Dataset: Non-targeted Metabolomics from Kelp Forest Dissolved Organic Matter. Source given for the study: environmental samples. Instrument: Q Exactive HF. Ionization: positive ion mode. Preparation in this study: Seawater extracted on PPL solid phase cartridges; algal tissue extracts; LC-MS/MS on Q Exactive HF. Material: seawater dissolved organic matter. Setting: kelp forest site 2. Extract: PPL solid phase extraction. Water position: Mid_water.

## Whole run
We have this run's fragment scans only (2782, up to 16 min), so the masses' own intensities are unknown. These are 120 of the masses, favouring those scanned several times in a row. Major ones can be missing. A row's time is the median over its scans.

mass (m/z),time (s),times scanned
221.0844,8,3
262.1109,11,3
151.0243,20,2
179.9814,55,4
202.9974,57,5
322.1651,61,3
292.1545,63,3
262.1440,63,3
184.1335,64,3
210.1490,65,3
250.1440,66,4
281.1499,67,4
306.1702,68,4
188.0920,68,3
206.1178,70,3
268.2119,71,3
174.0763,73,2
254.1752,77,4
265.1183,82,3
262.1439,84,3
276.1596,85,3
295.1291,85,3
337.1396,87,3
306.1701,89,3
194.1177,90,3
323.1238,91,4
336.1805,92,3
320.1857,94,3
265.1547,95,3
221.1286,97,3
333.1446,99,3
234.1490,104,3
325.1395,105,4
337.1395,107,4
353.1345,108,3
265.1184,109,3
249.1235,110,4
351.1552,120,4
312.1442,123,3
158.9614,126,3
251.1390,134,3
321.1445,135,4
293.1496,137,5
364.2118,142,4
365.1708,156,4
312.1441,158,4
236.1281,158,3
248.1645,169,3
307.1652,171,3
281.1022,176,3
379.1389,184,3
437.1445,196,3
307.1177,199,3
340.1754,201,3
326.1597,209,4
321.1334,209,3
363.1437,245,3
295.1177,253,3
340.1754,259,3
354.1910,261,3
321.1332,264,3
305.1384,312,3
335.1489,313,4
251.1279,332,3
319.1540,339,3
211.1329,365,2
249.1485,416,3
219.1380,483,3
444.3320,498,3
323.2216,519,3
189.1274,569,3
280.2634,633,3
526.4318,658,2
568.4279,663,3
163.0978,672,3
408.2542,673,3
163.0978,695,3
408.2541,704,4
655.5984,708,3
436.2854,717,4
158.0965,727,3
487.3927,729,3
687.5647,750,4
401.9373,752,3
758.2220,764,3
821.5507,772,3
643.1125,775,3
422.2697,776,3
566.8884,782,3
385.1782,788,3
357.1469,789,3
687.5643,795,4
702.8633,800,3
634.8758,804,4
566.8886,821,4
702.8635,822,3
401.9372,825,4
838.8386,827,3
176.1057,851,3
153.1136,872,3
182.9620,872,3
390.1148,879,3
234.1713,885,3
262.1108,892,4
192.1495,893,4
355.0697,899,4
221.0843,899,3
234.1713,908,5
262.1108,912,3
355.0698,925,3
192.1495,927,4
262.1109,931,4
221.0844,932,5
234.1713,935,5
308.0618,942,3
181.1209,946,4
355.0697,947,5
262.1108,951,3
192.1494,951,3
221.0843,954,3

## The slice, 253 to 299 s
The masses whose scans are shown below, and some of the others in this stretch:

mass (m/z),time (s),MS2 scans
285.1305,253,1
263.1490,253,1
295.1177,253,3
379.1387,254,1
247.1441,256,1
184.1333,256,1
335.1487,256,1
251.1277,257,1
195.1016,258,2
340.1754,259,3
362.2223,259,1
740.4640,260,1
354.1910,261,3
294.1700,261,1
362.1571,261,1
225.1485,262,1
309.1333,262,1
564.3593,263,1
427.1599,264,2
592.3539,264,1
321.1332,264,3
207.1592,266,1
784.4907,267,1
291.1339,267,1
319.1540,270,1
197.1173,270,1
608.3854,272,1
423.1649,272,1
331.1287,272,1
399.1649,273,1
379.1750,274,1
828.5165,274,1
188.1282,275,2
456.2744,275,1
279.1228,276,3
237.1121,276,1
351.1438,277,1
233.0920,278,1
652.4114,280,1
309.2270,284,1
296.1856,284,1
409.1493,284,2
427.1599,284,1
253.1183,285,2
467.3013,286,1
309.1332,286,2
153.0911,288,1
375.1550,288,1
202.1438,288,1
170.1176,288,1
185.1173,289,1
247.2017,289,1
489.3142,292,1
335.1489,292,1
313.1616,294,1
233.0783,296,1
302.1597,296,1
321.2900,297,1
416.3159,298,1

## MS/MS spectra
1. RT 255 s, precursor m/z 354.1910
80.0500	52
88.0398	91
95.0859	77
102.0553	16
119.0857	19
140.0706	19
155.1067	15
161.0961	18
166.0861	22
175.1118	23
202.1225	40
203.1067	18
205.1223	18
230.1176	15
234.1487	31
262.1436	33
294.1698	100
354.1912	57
Ion C18H28NO6+, likely [M+H]+ of C18H27NO6; structure open. (p = 0.97).
Peak assignments: 80.0500 = C5H6N+ | 88.0398 = C3H6NO2+ | 95.0859 = C7H11+ | 102.0553 = C4H8NO2+ | 119.0857 = C9H11+ | 140.0706 = C7H10NO2+ | 155.1067 = C9H15O2+ | 161.0961 = C11H13O+ | 166.0861 = C9H12NO2+ | 175.1118 = C12H15O+ | 202.1225 = C13H16NO+ | 203.1067 = C13H15O2+ | 205.1223 = C13H17O2+ | 234.1487 = C14H20NO2+ | 262.1436 = C15H20NO3+ loss of C3H8O3 | 354.1912 = C18H28NO6+ (precursor)
Candidates for C18H27NO6 [M+H]+, with the chance of each: COC(=O)CC1C(C(C)=CC=CC(C)C(=O)OC)CNC1C(=O)OC (in silico) (14%) | other (86%)

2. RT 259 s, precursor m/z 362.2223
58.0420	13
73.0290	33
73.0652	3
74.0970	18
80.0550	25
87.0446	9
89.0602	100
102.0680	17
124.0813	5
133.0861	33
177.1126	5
Small ions: 133.0861 C6H13O3+, 89.0602 C4H9O2+, 87.0446 C4H7O2+, 74.0970 C4H12N+, 73.0290 C3H5O2+.

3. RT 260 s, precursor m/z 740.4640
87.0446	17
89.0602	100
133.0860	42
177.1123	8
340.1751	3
[M+NH4]+ of C32H66O17, probably HO-PEG16-OH, OCCOCCOCCOCCOCCOCCOCCOCCOCCOCCOCCOCCOCCOCCOCCOCCO. (p = 0.84). Likely class: Organooxygen compounds.
Peak assignments: 87.0446 = C4H7O2+ | 89.0602 = C4H9O2+ | 133.0860 = C6H13O3+ | 177.1123 = C8H17O4+
Candidates for C32H66O17 [M+NH4]+, with the chance of each: HO-PEG16-OH, OCCOCCOCCOCCOCCOCCOCCOCCOCCOCCOCCOCCOCCOCCOCCOCCO (84%) | other (16%)

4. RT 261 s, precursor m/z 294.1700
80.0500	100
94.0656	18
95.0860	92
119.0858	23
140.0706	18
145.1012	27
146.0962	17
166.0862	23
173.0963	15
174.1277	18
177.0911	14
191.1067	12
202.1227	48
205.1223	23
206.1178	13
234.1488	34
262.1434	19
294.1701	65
The ion is C16H24NO4+. (p = 0.99).
Peak assignments: 80.0500 = C5H6N+ | 94.0656 = C6H8N+ | 95.0860 = C7H11+ | 119.0858 = C9H11+ | 140.0706 = C7H10NO2+ | 145.1012 = C11H13+ | 146.0962 = C10H12N+ | 166.0862 = C9H12NO2+ | 173.0963 = C12H13O+ | 174.1277 = C12H16N+ | 177.0911 = C11H13O2+ | 191.1067 = C12H15O2+ | 202.1227 = C13H16NO+ loss of C3H8O3 | 205.1223 = C13H17O2+ loss of C3H7NO2 | 206.1178 = C12H16NO2+ loss of C4H8O2 | 234.1488 = C14H20NO2+ loss of C2H4O2 | 294.1701 = C16H24NO4+ (precursor)

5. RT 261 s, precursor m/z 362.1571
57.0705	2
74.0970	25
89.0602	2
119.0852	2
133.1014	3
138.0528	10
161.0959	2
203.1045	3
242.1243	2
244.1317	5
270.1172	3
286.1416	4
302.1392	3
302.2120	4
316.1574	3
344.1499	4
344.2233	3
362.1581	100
Tentative composition C17H25NNaO6+. (p = 0.58).
Peak assignments: 57.0705 = C4H9+ | 74.0970 = C4H12N+ | 89.0602 = C4H9O2+ | 119.0852 = C9H11+ | 133.1014 = C10H13+ | 138.0528 = C5H9NNaO2+ | 161.0959 = C11H13O+ | 203.1045 = C11H16NaO2+ | 244.1317 = C13H19NNaO2+ | 286.1416 = C15H21NNaO3+ loss of C2H4O3 | 302.1392 = C17H20NO4+ | 362.1581 = C17H25NNaO6+ (precursor)

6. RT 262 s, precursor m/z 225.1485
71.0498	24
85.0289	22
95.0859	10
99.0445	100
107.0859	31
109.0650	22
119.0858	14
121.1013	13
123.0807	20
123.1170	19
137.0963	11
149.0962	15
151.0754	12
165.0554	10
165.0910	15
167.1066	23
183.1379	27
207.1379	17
The ion is C13H21O3+. (p = 1.00).
Peak assignments: 71.0498 = C4H7O+ | 85.0289 = C4H5O2+ | 95.0859 = C7H11+ | 99.0445 = C5H7O2+ | 107.0859 = C8H11+ | 109.0650 = C7H9O+ | 119.0858 = C9H11+ | 121.1013 = C9H13+ | 123.0807 = C8H11O+ | 123.1170 = C9H15+ | 137.0963 = C9H13O+ loss of C4H8O2 | 149.0962 = C10H13O+ loss of C3H8O2 | 151.0754 = C9H11O2+ loss of C4H10O | 165.0910 = C10H13O2+ loss of C3H8O | 167.1066 = C10H15O2+ loss of C3H6O | 183.1379 = C11H19O2+ loss of C2H2O | 207.1379 = C13H19O2+ loss of H2O

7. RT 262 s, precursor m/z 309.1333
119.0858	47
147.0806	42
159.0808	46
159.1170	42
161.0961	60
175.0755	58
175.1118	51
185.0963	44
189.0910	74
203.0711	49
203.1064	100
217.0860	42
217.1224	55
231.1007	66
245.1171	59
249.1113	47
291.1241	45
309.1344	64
Ion C16H21O6+, likely [M+H]+ of C16H20O6; structure open. (p = 0.85).
Peak assignments: 119.0858 = C9H11+ | 147.0806 = C10H11O+ | 159.0808 = C11H11O+ | 159.1170 = C12H15+ | 161.0961 = C11H13O+ | 175.0755 = C11H11O2+ | 175.1118 = C12H15O+ | 185.0963 = C13H13O+ | 189.0910 = C12H13O2+ | 203.0711 = C12H11O3+ | 203.1064 = C13H15O2+ | 217.0860 = C13H13O3+ loss of C3H8O3 | 217.1224 = C14H17O2+ loss of C2H4O4 | 245.1171 = C15H17O3+ loss of CH2O2 + H2O | 291.1241 = C16H19O5+ loss of H2O | 309.1344 = C16H21O6+ (precursor)

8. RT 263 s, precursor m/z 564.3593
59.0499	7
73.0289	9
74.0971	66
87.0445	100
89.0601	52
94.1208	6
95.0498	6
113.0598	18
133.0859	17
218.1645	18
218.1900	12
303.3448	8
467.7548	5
Tentative composition C24H54NO13+. (p = 0.83).
Peak assignments: 59.0499 = C3H7O+ | 73.0289 = C3H5O2+ | 87.0445 = C4H7O2+ | 89.0601 = C4H9O2+ | 95.0498 = C6H7O+ | 113.0598 = C6H9O2+ | 133.0859 = C6H13O3+ | 218.1900 = C15H24N+

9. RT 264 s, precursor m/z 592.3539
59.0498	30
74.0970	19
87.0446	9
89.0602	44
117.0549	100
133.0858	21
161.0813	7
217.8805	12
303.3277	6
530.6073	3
Tentatively COC(=O)COCCOCCOCCOCCOCCOCCOCCOCCOCCOCCOCCO (C25H50O14, [M+NH4]+). (p = 0.64).
Peak assignments: 59.0498 = C3H7O+ | 87.0446 = C4H7O2+ | 89.0602 = C4H9O2+ | 117.0549 = C5H9O3+ | 133.0858 = C6H13O3+ | 161.0813 = C7H13O4+
Candidates for C25H50O14 [M+NH4]+, with the chance of each: COC(=O)COCCOCCOCCOCCOCCOCCOCCOCCOCCOCCOCCO (64%) | O=C(O)CCOCCOCCOCCOCCOCCOCCOCCOCCOCCOCCOCCO (6%) | other (30%)

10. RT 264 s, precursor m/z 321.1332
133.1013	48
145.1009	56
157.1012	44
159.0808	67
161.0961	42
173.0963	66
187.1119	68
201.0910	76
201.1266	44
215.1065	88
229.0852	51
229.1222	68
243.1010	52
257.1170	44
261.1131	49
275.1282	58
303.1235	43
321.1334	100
Ion C17H21O6+, likely [M+H]+ of C17H20O6; structure open. (p = 0.91).
Peak assignments: 133.1013 = C10H13+ | 145.1009 = C11H13+ | 157.1012 = C12H13+ | 159.0808 = C11H11O+ | 161.0961 = C11H13O+ | 173.0963 = C12H13O+ | 187.1119 = C13H15O+ | 201.0910 = C13H13O2+ | 215.1065 = C14H15O2+ | 229.1222 = C15H17O2+ loss of C2H4O4 | 257.1170 = C16H17O3+ loss of CH2O2 + H2O | 261.1131 = C15H17O4+ loss of C2H4O2 | 275.1282 = C16H19O4+ loss of CH2O2 | 303.1235 = C17H19O5+ loss of H2O | 321.1334 = C17H21O6+ (precursor)

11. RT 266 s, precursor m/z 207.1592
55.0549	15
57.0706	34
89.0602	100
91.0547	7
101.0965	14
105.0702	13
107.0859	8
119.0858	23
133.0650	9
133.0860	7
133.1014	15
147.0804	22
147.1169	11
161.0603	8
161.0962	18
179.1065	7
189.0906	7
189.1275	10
[M+H]+ of C10H22O4; probably Triethylene glycol monobutyl ether, CCCCOCCOCCOCCO or a near isomer. (p = 0.74).
Peak assignments: 55.0549 = C4H7+ | 57.0706 = C4H9+ | 89.0602 = C4H9O2+ | 91.0547 = C7H7+ | 101.0965 = C6H13O+ | 105.0702 = C8H9+ | 107.0859 = C8H11+ | 119.0858 = C9H11+ | 133.0860 = C6H13O3+ loss of C4H10O
Candidates for C10H22O4 [M+H]+, with the chance of each: Triethylene glycol monobutyl ether, CCCCOCCOCCOCCO (50%) | other (50%)

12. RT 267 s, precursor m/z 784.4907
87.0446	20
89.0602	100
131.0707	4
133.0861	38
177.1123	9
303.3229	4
[M+NH4]+ of C34H70O18, probably HO-PEG17-OH, OCCOCCOCCOCCOCCOCCOCCOCCOCCOCCOCCOCCOCCOCCOCCOCCOCCO. (p = 0.87).
Peak assignments: 87.0446 = C4H7O2+ | 89.0602 = C4H9O2+ | 133.0861 = C6H13O3+ | 177.1123 = C8H17O4+
Candidates for C34H70O18 [M+NH4]+, with the chance of each: HO-PEG17-OH, OCCOCCOCCOCCOCCOCCOCCOCCOCCOCCOCCOCCOCCOCCOCCOCCOCCO (87%) | other (13%)

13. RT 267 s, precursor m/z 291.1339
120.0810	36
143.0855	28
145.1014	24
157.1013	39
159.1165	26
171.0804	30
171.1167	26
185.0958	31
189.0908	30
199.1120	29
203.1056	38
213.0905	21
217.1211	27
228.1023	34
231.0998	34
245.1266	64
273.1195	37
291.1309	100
Small ions: 171.0804 C12H11O+, 157.1013 C12H13+, 145.1014 C11H13+, 143.0855 C11H11+, 120.0810 C8H10N+.

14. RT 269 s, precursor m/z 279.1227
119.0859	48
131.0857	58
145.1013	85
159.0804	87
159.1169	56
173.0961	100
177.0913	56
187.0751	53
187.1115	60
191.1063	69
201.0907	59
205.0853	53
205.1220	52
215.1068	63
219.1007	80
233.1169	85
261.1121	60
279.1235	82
The ion is C15H19O5+. (p = 1.00).
Peak assignments: 119.0859 = C9H11+ | 131.0857 = C10H11+ | 145.1013 = C11H13+ | 159.0804 = C11H11O+ | 159.1169 = C12H15+ | 173.0961 = C12H13O+ | 177.0913 = C11H13O2+ | 187.0751 = C12H11O2+ loss of C3H8O3 | 187.1115 = C13H15O+ loss of C2H4O4 | 191.1063 = C12H15O2+ loss of C3H4O3 | 201.0907 = C13H13O2+ loss of C2H6O3 | 205.1220 = C13H17O2+ loss of C2H2O3 | 215.1068 = C14H15O2+ loss of CH2O2 + H2O | 233.1169 = C14H17O3+ loss of CH2O2 | 261.1121 = C15H17O4+ loss of H2O | 279.1235 = C15H19O5+ (precursor)

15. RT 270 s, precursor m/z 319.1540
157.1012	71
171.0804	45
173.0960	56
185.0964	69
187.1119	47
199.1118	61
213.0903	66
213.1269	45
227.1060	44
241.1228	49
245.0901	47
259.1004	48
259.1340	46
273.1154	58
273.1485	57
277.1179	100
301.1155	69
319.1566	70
Ion C18H23O5+, likely [M+H]+ of C18H22O5; structure open. (p = 0.91).
Peak assignments: 157.1012 = C12H13+ | 171.0804 = C12H11O+ | 173.0960 = C12H13O+ | 185.0964 = C13H13O+ | 187.1119 = C13H15O+ | 199.1118 = C14H15O+ | 241.1228 = C16H17O2+ loss of C2H6O3 | 259.1340 = C16H19O3+ loss of C2H4O2 | 273.1485 = C17H21O3+ loss of CH2O2 | 319.1566 = C18H23O5+ (precursor)

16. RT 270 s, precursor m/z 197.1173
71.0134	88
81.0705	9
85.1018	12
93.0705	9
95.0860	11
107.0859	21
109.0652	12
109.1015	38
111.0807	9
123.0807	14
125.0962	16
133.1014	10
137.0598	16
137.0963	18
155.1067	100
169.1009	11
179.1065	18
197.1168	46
The ion is C11H17O3+. (p = 0.99).
Peak assignments: 71.0134 = C3H3O2+ | 81.0705 = C6H9+ | 85.1018 = C6H13+ | 93.0705 = C7H9+ | 95.0860 = C7H11+ | 107.0859 = C8H11+ loss of C3H6O3 | 109.0652 = C7H9O+ loss of C4H8O2 | 109.1015 = C8H13+ loss of C3H4O3 | 111.0807 = C7H11O+ loss of C4H6O2 | 123.0807 = C8H11O+ loss of C3H6O2 | 125.0962 = C8H13O+ loss of C3H4O2 | 133.1014 = C10H13+ loss of CH2O2 + H2O | 137.0598 = C8H9O2+ loss of C3H8O | 137.0963 = C9H13O+ loss of C2H4O2 | 155.1067 = C9H15O2+ loss of C2H2O | 179.1065 = C11H15O2+ loss of H2O | 197.1168 = C11H17O3+ (precursor)

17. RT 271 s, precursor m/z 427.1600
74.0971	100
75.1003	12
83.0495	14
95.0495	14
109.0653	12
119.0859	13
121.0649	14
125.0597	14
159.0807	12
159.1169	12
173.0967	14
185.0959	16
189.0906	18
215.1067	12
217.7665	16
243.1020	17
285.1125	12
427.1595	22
Tentative composition C20H27O10+. (p = 0.61).
Peak assignments: 83.0495 = C5H7O+ | 95.0495 = C6H7O+ | 109.0653 = C7H9O+ | 119.0859 = C9H11+ | 121.0649 = C8H9O+ | 125.0597 = C7H9O2+ | 159.0807 = C11H11O+ | 159.1169 = C12H15+ | 173.0967 = C12H13O+ | 185.0959 = C13H13O+ | 189.0906 = C12H13O2+ | 215.1067 = C14H15O2+ | 243.1020 = C15H15O3+ | 285.1125 = C17H17O4+ | 427.1595 = C20H27O10+ (precursor)

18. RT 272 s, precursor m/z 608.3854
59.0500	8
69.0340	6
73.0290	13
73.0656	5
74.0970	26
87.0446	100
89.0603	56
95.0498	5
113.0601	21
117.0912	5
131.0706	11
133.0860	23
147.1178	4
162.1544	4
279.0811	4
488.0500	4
The ion is C26H58NO14+. (p = 0.96).
Peak assignments: 59.0500 = C3H7O+ | 69.0340 = C4H5O+ | 73.0290 = C3H5O2+ | 73.0656 = C4H9O+ | 87.0446 = C4H7O2+ | 89.0603 = C4H9O2+ | 95.0498 = C6H7O+ | 113.0601 = C6H9O2+ | 117.0912 = C6H13O2+ | 131.0706 = C6H11O3+ | 133.0860 = C6H13O3+ | 147.1178 = C11H15+

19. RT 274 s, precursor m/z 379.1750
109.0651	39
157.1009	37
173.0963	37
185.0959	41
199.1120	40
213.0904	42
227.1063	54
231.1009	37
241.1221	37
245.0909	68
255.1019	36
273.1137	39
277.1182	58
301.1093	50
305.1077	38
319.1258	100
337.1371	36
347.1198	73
The ion is C20H27O7+.

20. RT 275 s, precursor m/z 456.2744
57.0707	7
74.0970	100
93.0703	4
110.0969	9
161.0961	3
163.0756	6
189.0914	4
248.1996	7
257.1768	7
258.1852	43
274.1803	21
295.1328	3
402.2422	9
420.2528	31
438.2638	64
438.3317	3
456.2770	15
The ion is C27H38NO5+. (p = 0.99).
Peak assignments: 57.0707 = C4H9+ | 74.0970 = C4H12N+ | 110.0969 = C7H12N+ | 163.0756 = C10H11O2+ | 189.0914 = C12H13O2+ | 258.1852 = C17H24NO+ | 274.1803 = C17H24NO2+ | 456.2770 = C27H38NO5+ (precursor)

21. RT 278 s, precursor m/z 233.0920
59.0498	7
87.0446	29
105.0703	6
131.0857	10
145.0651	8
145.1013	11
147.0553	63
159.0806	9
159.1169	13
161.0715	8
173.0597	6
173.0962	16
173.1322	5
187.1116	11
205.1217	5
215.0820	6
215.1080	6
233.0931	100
Ion C12H13N2O3+, likely [M+H]+ of C12H12N2O3; structure open. (p = 0.91).
Peak assignments: 59.0498 = C3H7O+ | 87.0446 = C4H7O2+ | 105.0703 = C8H9+ | 131.0857 = C10H11+ | 145.0651 = C10H9O+ loss of C2H4N2O2 | 145.1013 = C11H13+ loss of CN2O3 | 147.0553 = C8H7N2O+ loss of C4H6O2 | 159.0806 = C11H11O+ loss of CH2N2O2 | 161.0715 = C9H9N2O+ loss of C3H4O2 | 173.0597 = C11H9O2+ loss of CH4N2O | 215.0820 = C12H11N2O2+ loss of H2O | 233.0931 = C12H13N2O3+ (precursor)
Candidates for C12H12N2O3 [M+H]+, with the chance of each: methyl 3-(4-oxoquinazolin-3-yl)propanoate, COC(=O)CCn1cnc2ccccc2c1=O (23%) | other (77%)

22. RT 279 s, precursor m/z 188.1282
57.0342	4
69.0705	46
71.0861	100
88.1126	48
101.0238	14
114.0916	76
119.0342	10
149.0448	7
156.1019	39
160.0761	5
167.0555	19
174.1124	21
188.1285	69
Ion C9H18NO3+, likely [M+H]+ of C9H17NO3; structure open. (p = 0.96).
Peak assignments: 69.0705 = C5H9+ | 71.0861 = C5H11+ | 88.1126 = C5H14N+ | 101.0238 = C4H5O3+ loss of C5H13N | 114.0916 = C6H12NO+ loss of C3H6O2 | 156.1019 = C8H14NO2+ loss of CH4O | 174.1124 = C8H16NO3+ loss of CH2 | 188.1285 = C9H18NO3+ (precursor)

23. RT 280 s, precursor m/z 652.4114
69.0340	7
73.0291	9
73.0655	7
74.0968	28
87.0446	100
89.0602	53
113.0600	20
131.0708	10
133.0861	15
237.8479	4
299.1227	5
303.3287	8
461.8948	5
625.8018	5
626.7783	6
The ion is C28H62NO15+. (p = 0.93).
Peak assignments: 69.0340 = C4H5O+ | 73.0291 = C3H5O2+ | 73.0655 = C4H9O+ | 87.0446 = C4H7O2+ | 89.0602 = C4H9O2+ | 113.0600 = C6H9O2+ | 131.0708 = C6H11O3+ | 133.0861 = C6H13O3+

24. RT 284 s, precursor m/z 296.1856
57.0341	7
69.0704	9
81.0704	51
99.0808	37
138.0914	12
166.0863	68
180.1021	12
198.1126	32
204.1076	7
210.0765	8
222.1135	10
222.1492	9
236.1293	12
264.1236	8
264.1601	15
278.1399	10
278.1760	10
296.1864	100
The ion is C16H26NO4+. (p = 0.99).
Peak assignments: 57.0341 = C3H5O+ | 69.0704 = C5H9+ | 81.0704 = C6H9+ | 99.0808 = C6H11O+ | 138.0914 = C8H12NO+ | 166.0863 = C9H12NO2+ | 180.1021 = C10H14NO2+ | 198.1126 = C10H16NO3+ loss of C6H10O | 210.0765 = C10H12NO4+ loss of C6H14 | 222.1135 = C12H16NO3+ loss of C4H10O | 222.1492 = C13H20NO2+ loss of C3H6O2 | 236.1293 = C13H18NO3+ loss of C3H8O | 264.1601 = C15H22NO3+ loss of CH4O | 278.1760 = C16H24NO3+ loss of H2O | 296.1864 = C16H26NO4+ (precursor)

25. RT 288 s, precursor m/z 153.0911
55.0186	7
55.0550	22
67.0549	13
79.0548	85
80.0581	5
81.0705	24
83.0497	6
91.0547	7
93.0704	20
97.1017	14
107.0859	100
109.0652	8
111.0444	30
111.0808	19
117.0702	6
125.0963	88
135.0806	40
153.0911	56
The ion is C9H13O2+. May be an in-source fragment. (p = 1.00).
Peak assignments: 55.0186 = C3H3O+ loss of C6H10O | 55.0550 = C4H7+ loss of C5H6O2 | 67.0549 = C5H7+ loss of C4H6O2 | 79.0548 = C6H7+ loss of C3H6O2 | 81.0705 = C6H9+ loss of C3H4O2 | 83.0497 = C5H7O+ loss of C4H6O | 91.0547 = C7H7+ loss of C2H6O2 | 93.0704 = C7H9+ loss of C2H4O2 | 97.1017 = C7H13+ loss of C2O2 | 107.0859 = C8H11+ loss of CH2O2 | 109.0652 = C7H9O+ loss of C2H4O | 111.0444 = C6H7O2+ loss of C3H6 | 111.0808 = C7H11O+ loss of C2H2O | 117.0702 = C9H9+ loss of 2 H2O | 125.0963 = C8H13O+ loss of CO | 135.0806 = C9H11O+ loss of H2O | 153.0911 = C9H13O2+ (precursor)

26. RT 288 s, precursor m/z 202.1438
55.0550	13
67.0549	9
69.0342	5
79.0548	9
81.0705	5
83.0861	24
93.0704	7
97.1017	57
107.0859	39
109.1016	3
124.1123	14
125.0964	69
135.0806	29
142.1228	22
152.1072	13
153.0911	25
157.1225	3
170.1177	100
The ion is C10H20NO3+. (p = 1.00).
Peak assignments: 55.0550 = C4H7+ | 67.0549 = C5H7+ | 69.0342 = C4H5O+ | 79.0548 = C6H7+ | 81.0705 = C6H9+ | 83.0861 = C6H11+ | 93.0704 = C7H9+ | 97.1017 = C7H13+ | 107.0859 = C8H11+ | 124.1123 = C8H14N+ loss of C2H6O3 | 125.0964 = C8H13O+ loss of C2H7NO2 | 135.0806 = C9H11O+ | 142.1228 = C8H16NO+ loss of C2H4O2 | 152.1072 = C9H14NO+ | 153.0911 = C9H13O2+ | 170.1177 = C9H16NO2+ loss of CH4O

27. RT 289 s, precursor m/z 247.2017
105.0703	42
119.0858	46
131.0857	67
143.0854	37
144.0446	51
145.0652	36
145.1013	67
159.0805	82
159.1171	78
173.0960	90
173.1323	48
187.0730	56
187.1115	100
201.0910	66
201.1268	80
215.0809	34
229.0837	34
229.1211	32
Unknown.

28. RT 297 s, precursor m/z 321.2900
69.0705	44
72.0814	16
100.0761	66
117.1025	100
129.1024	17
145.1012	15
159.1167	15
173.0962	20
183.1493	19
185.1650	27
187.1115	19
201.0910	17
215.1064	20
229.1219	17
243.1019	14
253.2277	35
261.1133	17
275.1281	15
Tentative composition C20H37N2O+. A better scan would help confirm this. (p = 0.83).
Peak assignments: 69.0705 = C5H9+ | 72.0814 = C4H10N+ | 100.0761 = C5H10NO+ | 117.1025 = C5H13N2O+ | 129.1024 = C6H13N2O+ | 145.1012 = C11H13+ | 159.1167 = C12H15+ | 173.0962 = C12H13O+ | 183.1493 = C10H19N2O+ | 185.1650 = C10H21N2O+ | 253.2277 = C15H29N2O+ loss of C5H8

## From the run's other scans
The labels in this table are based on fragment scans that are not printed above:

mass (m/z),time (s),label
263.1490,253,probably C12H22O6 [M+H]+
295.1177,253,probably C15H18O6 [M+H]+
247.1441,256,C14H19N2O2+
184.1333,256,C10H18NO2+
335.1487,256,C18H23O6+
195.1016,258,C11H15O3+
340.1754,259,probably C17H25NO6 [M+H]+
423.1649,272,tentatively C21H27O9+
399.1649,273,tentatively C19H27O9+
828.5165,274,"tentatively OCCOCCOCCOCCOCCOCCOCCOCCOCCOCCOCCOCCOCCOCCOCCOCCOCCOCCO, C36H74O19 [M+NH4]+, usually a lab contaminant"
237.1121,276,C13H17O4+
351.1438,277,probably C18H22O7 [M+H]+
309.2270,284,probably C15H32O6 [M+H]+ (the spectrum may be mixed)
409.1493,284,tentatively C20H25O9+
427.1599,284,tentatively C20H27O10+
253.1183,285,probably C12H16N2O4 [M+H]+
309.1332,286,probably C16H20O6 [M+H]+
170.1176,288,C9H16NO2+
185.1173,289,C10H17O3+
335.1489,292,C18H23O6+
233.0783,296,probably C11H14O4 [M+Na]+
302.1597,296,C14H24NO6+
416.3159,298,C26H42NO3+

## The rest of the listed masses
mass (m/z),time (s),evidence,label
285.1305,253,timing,probably [M+Na]+ of the molecule that gives 263.1490 (C12H22O6)
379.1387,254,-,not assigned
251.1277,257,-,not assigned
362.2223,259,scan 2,not assigned
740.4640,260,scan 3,"likely HO-PEG16-OH, C32H66O17 [M+NH4]+, usually a lab contaminant"
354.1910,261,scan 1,probably C18H27NO6 [M+H]+
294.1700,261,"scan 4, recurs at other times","C16H24NO4+ (perhaps background, or a peak's tail)"
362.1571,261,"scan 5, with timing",probably [M+Na]+ of the molecule that gives 340.1754 (C17H25NO6)
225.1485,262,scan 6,C13H21O3+
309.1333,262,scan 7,probably C16H20O6 [M+H]+
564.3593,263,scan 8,"tentatively C24H54NO13+, in a PEG-type series, so probably a contaminant"
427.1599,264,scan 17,tentatively C20H27O10+
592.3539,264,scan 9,"tentatively COC(=O)COCCOCCOCCOCCOCCOCCOCCOCCOCCOCCOCCO, C25H50O14 [M+NH4]+, usually a lab contaminant"
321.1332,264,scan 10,probably C17H20O6 [M+H]+
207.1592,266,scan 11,"likely Triethylene glycol monobutyl ether or an isomer, C10H22O4 [M+H]+, usually a lab contaminant"
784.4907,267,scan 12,"likely HO-PEG17-OH, C34H70O18 [M+NH4]+, usually a lab contaminant"
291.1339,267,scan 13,not assigned
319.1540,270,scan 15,probably C18H22O5 [M+H]+
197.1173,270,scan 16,C11H17O3+
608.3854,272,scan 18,"C26H58NO14+, in a PEG-type series, so probably a contaminant"
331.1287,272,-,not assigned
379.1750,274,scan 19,probably C20H27O7+
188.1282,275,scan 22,probably C9H17NO3 [M+H]+
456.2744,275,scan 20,C27H38NO5+
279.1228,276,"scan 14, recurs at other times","C15H19O5+ (perhaps background, or a peak's tail)"
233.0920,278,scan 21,probably C12H12N2O3 [M+H]+
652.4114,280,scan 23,"C28H62NO15+, in a PEG-type series, so probably a contaminant"
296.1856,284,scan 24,C16H26NO4+
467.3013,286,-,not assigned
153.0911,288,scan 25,C9H13O2+
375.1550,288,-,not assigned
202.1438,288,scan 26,C10H20NO3+
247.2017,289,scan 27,not assigned
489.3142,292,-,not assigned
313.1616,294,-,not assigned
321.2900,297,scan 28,tentatively C20H37N2O+

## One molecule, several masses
- At 253 s, 2 masses probably come from one molecule, C12H22O6: 263.1490 [M+H]+ and 285.1305 [M+Na]+.
- At 259 s, 2 masses probably come from one molecule, C17H25NO6: 340.1754 [M+H]+ and 362.1571 [M+Na]+.